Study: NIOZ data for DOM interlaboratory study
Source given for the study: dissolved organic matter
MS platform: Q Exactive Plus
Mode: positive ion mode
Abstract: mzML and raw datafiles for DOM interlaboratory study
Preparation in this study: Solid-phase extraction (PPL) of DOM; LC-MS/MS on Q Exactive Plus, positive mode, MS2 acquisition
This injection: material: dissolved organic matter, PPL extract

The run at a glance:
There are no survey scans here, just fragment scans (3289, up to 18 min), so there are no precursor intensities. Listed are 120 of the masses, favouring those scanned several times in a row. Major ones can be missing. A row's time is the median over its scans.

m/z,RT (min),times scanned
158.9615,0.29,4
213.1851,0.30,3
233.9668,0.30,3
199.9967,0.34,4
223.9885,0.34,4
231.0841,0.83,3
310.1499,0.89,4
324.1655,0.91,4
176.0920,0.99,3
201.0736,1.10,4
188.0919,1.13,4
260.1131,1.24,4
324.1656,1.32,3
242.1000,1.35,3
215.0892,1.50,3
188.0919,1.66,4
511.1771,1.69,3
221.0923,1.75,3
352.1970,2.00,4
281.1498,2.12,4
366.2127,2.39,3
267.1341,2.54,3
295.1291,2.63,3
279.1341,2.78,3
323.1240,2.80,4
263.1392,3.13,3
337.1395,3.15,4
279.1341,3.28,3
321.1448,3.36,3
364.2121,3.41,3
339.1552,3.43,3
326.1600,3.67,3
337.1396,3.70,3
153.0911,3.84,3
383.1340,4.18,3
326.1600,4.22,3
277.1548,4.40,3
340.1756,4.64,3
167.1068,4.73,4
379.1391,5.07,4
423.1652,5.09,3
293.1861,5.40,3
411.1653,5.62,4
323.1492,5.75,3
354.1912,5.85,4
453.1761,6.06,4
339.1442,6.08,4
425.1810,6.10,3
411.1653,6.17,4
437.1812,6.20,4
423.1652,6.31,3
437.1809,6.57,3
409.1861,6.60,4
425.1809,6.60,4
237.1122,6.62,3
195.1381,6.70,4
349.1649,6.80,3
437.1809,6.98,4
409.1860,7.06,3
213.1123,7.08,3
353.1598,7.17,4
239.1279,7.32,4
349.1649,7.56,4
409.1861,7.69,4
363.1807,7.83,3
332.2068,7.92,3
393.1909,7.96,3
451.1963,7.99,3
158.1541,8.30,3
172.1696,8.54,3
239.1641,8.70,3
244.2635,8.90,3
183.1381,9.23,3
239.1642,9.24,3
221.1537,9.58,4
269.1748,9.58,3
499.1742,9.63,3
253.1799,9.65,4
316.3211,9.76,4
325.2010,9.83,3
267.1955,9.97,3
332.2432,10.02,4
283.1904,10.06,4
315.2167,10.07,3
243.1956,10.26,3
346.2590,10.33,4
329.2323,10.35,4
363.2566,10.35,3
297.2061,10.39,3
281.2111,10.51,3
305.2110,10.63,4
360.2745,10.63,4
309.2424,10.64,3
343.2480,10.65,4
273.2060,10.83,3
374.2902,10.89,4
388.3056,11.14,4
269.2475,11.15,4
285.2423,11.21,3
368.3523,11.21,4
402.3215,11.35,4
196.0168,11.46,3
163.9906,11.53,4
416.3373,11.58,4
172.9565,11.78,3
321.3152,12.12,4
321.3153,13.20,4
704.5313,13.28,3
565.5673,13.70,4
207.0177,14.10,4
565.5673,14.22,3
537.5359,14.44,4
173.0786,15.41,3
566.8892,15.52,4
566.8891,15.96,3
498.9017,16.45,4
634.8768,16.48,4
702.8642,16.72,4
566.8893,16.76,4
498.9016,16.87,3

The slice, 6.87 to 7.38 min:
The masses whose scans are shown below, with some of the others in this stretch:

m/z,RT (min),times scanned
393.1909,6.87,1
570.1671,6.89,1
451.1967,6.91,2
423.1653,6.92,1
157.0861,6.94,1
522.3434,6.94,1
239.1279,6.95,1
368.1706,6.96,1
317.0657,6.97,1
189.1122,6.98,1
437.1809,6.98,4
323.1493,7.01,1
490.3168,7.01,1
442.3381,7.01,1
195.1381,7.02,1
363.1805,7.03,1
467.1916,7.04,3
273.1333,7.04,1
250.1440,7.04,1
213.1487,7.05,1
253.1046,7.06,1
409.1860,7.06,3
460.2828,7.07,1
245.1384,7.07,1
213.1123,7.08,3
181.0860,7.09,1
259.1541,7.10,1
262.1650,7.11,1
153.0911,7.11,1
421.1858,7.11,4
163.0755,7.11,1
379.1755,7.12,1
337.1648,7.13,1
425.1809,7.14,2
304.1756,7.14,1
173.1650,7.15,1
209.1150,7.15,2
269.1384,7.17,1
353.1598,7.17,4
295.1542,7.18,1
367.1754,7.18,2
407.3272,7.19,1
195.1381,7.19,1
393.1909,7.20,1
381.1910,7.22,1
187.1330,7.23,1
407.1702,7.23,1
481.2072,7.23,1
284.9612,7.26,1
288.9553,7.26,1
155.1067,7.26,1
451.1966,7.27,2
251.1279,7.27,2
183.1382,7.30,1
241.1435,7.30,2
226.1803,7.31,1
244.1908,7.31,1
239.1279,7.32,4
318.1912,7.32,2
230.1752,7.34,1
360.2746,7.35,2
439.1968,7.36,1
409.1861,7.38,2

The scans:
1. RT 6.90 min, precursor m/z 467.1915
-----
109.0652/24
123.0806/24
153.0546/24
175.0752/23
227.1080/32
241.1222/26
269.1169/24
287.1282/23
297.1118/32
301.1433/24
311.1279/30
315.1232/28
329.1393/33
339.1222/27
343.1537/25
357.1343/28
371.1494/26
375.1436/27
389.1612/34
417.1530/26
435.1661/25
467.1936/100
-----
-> Ion formula C23H31O10+; adduct and structure open.

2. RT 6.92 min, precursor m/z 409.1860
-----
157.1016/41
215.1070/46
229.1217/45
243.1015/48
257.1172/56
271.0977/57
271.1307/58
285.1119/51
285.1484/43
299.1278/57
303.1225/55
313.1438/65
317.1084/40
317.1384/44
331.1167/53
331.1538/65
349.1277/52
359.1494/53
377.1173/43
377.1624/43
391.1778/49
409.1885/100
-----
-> Mass differences fit H2O to 391.1778. C21H29O8+; most likely C21H28O8 as [M+H]+. No structure assigned.

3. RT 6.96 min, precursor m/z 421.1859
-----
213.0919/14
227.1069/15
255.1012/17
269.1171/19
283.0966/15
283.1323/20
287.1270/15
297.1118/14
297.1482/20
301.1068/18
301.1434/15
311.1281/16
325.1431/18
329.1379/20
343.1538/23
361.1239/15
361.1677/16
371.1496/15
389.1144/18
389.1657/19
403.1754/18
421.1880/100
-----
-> Mass differences fit H2O to 403.1754. C22H29O8+; most likely C22H28O8 as [M+H]+. No structure assigned.

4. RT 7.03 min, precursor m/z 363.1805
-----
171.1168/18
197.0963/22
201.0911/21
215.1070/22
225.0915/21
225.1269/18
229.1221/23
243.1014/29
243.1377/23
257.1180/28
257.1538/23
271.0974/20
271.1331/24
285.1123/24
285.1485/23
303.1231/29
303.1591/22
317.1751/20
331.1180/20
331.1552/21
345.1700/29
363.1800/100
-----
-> Mass differences fit H2O to 345.1700, CH4O to 331.1552, CH2O2 to 317.1751, C2H4O2 to 303.1591. C20H27O6+; most likely C20H26O6 as [M+H]+. No structure assigned.

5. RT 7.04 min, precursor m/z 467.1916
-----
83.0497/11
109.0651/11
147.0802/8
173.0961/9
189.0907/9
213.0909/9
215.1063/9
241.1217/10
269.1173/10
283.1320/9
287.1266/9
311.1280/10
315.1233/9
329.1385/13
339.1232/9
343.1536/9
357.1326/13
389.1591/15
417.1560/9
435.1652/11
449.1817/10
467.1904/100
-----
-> Mass differences fit H2O to 449.1817. Best ion formula, uncertain: C23H31O10+.

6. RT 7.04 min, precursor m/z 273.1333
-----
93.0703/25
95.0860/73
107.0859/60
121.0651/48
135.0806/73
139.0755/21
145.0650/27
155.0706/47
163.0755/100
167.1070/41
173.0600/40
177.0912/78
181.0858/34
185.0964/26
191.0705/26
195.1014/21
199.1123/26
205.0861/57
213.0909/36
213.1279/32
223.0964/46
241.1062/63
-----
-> C13H21O6+; most likely C13H20O6 as [M+H]+. No structure assigned.

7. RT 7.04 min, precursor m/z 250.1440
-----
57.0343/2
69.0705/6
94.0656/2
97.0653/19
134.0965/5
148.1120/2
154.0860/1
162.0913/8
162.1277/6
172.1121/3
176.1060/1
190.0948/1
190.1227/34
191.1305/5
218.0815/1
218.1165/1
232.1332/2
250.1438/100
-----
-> Ion formula C14H20NO3+; adduct and structure open.

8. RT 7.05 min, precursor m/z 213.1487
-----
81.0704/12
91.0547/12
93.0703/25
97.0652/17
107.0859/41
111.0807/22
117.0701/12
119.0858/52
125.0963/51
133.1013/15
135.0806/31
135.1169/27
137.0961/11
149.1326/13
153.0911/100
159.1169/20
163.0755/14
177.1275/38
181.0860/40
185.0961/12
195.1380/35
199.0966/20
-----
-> C12H21O3+; most likely C12H20O3 as [M+H]+. No structure assigned.

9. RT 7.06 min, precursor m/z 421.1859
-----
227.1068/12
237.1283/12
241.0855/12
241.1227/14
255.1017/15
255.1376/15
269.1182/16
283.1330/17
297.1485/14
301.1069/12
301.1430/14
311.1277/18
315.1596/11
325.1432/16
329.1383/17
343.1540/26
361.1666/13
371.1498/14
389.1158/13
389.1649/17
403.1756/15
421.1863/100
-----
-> Mass differences fit H2O to 403.1756, C2H4O2 to 361.1666, C6H12O6 to 241.1227. C22H29O8+; most likely C22H28O8 as [M+H]+. No structure assigned.

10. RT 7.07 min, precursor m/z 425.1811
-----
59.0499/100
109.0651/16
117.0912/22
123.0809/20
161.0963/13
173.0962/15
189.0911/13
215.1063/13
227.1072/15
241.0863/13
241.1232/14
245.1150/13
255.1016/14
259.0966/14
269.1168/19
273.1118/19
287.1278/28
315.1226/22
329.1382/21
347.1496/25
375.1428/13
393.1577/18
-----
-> C21H29O9+; most likely C21H28O9 as [M+H]+. No structure assigned.

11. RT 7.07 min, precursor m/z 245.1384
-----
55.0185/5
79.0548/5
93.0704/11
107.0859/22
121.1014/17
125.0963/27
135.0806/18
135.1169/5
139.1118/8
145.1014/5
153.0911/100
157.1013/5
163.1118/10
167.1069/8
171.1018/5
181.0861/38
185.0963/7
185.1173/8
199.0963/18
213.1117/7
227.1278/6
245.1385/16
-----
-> Ion formula C12H21O5+; adduct and structure open.

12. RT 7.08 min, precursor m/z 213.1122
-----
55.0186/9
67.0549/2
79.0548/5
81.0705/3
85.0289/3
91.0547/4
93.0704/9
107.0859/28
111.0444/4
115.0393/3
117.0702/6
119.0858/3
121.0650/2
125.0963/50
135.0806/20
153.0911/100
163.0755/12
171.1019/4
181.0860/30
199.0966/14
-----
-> Level 3: related to the [M+H-H2O]+ ion of Genipin, COC(=O)C1=COC(O)C2C(CO)=CCC12, with +H4 (+4.0313 Da). That gives C11H17O4+. Treat the relationship as a lead only.

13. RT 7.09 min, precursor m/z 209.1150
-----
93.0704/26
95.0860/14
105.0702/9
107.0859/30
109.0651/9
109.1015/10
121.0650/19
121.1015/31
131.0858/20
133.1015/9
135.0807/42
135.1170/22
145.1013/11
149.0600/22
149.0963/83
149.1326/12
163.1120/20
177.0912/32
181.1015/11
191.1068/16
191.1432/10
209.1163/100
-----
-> C10H18NaO3+; most likely C10H18O3 as [M+Na]+. No structure assigned.

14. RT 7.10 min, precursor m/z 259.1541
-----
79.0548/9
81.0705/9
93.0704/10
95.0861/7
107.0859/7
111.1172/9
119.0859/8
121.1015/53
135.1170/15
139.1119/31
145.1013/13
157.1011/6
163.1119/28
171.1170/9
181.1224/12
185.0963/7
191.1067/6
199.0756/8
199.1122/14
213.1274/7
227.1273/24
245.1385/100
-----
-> C13H23O5+; most likely C13H22O5 as [M+H]+. No structure assigned.

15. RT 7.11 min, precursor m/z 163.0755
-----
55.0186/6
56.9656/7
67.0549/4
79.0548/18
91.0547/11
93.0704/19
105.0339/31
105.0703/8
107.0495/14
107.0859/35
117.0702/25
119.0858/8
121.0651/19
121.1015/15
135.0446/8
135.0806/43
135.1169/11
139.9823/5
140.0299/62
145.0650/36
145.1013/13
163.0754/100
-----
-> Mass differences fit H2O to 145.0650, CO to 135.0806, C2H2O to 121.0651, CH2O2 to 117.0702. Ion formula C10H11O2+; adduct and structure open.

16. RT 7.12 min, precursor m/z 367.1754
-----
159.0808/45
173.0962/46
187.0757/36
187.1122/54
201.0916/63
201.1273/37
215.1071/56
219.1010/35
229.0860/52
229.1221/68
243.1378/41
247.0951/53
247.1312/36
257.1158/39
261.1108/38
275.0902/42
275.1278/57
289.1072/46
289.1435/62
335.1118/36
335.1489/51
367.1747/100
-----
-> C19H27O7+; most likely C19H26O7 as [M+H]+. No structure assigned.

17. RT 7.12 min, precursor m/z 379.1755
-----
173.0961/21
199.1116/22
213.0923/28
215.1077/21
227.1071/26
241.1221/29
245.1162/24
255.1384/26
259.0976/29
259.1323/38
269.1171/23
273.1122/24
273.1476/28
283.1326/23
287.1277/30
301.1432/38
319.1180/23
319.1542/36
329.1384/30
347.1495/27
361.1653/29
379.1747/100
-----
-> Mass differences fit H2O to 361.1653, CH4O to 347.1495, C2H4O2 to 319.1542, C6H12O6 to 199.1116. C20H27O7+; most likely C20H26O7 as [M+H]+. No structure assigned.

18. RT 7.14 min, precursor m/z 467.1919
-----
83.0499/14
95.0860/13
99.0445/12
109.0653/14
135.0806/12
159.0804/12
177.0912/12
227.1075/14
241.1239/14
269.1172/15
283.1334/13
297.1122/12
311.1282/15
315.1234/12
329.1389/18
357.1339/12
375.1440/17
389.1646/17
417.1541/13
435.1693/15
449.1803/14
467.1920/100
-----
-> Best ion formula, uncertain: C23H31O10+.

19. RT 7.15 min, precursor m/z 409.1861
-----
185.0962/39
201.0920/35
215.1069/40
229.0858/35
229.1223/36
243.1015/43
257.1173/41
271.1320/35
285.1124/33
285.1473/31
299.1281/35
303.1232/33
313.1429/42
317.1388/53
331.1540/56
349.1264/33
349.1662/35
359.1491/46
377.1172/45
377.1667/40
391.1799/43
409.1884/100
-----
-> Mass differences fit C2H4O2 to 349.1662, C6H12O6 to 229.1223. C21H29O8+; most likely C21H28O8 as [M+H]+. No structure assigned.

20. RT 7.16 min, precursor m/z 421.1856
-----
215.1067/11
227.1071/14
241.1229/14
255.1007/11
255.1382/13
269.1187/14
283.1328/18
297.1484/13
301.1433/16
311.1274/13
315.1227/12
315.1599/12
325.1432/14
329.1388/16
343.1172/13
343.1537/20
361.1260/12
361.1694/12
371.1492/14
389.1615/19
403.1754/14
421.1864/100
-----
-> Mass differences fit H2O to 403.1754, CH4O to 389.1615, C6H12O6 to 241.1229. C22H29O8+; most likely C22H28O8 as [M+H]+. No structure assigned.

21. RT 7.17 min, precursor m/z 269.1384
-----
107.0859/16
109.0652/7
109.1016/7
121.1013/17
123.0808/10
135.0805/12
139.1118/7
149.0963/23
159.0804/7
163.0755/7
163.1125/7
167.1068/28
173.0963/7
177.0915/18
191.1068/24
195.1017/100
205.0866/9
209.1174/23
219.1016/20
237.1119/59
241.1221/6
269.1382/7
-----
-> C14H21O5+; most likely C14H20O5 as [M+H]+. No structure assigned.

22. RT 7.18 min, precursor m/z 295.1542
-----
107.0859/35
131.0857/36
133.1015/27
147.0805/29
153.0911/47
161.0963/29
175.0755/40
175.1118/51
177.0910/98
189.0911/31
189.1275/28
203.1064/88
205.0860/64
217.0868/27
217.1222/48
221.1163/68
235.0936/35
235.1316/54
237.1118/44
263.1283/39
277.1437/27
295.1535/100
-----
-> Ion formula C16H23O5+; adduct and structure open.

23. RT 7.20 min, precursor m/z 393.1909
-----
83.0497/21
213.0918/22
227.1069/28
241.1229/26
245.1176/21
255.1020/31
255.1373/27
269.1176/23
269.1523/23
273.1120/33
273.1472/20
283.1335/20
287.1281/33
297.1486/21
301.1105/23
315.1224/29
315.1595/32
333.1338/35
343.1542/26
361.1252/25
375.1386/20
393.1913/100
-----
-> Ion formula C21H29O7+; adduct and structure open.

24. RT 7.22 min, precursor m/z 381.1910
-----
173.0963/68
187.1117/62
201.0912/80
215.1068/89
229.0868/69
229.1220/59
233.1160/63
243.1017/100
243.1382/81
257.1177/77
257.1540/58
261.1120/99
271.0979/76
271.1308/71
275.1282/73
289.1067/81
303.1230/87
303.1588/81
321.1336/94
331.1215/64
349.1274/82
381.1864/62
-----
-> C20H29O7+; most likely C20H28O7 as [M+H]+. No structure assigned.

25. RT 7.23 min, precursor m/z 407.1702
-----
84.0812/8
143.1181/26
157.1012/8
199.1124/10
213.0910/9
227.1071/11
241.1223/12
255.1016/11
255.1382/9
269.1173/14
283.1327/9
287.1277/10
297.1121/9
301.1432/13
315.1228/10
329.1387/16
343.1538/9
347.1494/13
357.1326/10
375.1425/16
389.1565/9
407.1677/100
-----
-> Mass differences fit C2H4O2 to 347.1494, C6H12O6 to 227.1071. Small ions: 143.1181 C7H15N2O+, 84.0812 C5H10N+. No confident formula. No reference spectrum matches.

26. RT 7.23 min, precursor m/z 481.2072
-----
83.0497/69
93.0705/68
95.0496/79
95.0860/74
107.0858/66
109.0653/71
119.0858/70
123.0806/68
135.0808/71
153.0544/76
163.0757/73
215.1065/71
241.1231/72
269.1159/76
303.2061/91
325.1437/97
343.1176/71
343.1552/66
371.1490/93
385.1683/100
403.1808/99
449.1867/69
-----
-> Best ion formula, uncertain: C24H33O10+. This ion alone may not settle the call.

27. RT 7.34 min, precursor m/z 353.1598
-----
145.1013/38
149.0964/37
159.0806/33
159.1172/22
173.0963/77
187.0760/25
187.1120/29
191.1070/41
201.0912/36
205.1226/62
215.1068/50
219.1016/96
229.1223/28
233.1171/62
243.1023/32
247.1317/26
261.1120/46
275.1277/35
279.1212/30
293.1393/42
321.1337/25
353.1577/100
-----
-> Mass differences fit CH4O to 321.1337, C2H4O2 to 293.1393, C6H10O5 to 191.1070, C6H12O6 to 173.0963. Small ions: 173.0963 C12H13O+, 159.1172 C12H15+, 159.0806 C11H11O+, 149.0964 C10H13O+, 145.1013 C11H13+. No confident formula. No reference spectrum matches.

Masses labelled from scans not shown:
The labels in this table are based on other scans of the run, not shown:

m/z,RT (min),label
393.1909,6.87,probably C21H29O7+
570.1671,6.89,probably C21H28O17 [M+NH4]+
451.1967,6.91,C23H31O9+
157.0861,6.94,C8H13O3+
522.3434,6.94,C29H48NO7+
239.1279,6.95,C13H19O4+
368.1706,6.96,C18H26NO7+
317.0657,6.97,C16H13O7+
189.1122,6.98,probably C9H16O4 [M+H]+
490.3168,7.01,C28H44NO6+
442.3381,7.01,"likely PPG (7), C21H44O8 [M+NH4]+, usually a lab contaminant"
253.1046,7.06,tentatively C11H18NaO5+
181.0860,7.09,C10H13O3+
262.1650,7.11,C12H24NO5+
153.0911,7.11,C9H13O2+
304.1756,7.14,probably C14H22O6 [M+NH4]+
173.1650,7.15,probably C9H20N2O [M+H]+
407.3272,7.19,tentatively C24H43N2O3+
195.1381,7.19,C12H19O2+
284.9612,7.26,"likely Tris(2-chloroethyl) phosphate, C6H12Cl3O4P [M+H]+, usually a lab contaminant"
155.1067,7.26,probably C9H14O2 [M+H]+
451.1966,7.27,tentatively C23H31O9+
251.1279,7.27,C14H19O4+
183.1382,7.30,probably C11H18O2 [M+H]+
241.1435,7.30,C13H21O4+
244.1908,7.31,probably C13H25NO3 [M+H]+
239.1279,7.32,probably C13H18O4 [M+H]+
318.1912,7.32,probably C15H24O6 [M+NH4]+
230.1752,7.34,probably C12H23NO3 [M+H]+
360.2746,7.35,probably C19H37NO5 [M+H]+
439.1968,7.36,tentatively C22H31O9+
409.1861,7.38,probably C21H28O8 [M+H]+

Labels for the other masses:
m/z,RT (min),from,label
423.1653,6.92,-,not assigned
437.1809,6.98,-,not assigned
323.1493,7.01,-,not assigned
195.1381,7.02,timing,probably [M+H-H2O]+ of the molecule that gives 213.1487 (C12H20O3)
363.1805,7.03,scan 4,probably C20H26O6 [M+H]+
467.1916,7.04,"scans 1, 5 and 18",C23H31O10+
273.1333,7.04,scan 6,probably C13H20O6 [M+H]+
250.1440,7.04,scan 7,C14H20NO3+
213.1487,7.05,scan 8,probably C12H20O3 [M+H]+
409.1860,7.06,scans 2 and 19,probably C21H28O8 [M+H]+
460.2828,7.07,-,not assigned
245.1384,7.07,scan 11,C12H21O5+
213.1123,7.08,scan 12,C11H17O4+
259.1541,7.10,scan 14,probably C13H22O5 [M+H]+
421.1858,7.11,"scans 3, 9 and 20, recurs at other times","probably C22H28O8 [M+H]+ (perhaps background, or a peak's tail)"
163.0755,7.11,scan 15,C10H11O2+
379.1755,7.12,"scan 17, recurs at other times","probably C20H26O7 [M+H]+ (perhaps background, or a peak's tail)"
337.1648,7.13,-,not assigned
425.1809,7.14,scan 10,probably C21H28O9 [M+H]+
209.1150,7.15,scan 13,probably C10H18O3 [M+Na]+
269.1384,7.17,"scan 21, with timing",probably [M+H-H2O]+ of the molecule that gives 304.1756 (C14H22O6)
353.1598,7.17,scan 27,not assigned
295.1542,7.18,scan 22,C16H23O5+
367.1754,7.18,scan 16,probably C19H26O7 [M+H]+
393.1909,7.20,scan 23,C21H29O7+
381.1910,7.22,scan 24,probably C20H28O7 [M+H]+
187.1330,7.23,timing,probably [M+H]+ of the molecule that gives 209.1150 (C10H18O3)
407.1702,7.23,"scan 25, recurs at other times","not assigned (perhaps background, or a peak's tail)"
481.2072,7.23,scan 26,tentatively C24H33O10+
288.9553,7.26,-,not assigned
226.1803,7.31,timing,probably [M+H-H2O]+ of the molecule that gives 244.1908 (C13H25NO3)

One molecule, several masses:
- At 7.05 min, 2 masses probably come from one molecule, C12H20O3: 213.1487 [M+H]+ and 195.1381 [M+H-H2O]+.
- At 7.14 min, 2 masses probably come from one molecule, C14H22O6: 304.1756 [M+NH4]+ and 269.1384 [M+H-H2O]+.
- At 7.15 min, 2 masses probably come from one molecule, C10H18O3: 209.1150 [M+Na]+ and 187.1330 [M+H]+.
- At 7.31 min, 2 masses probably come from one molecule, C13H25NO3: 244.1908 [M+H]+ and 226.1803 [M+H-H2O]+.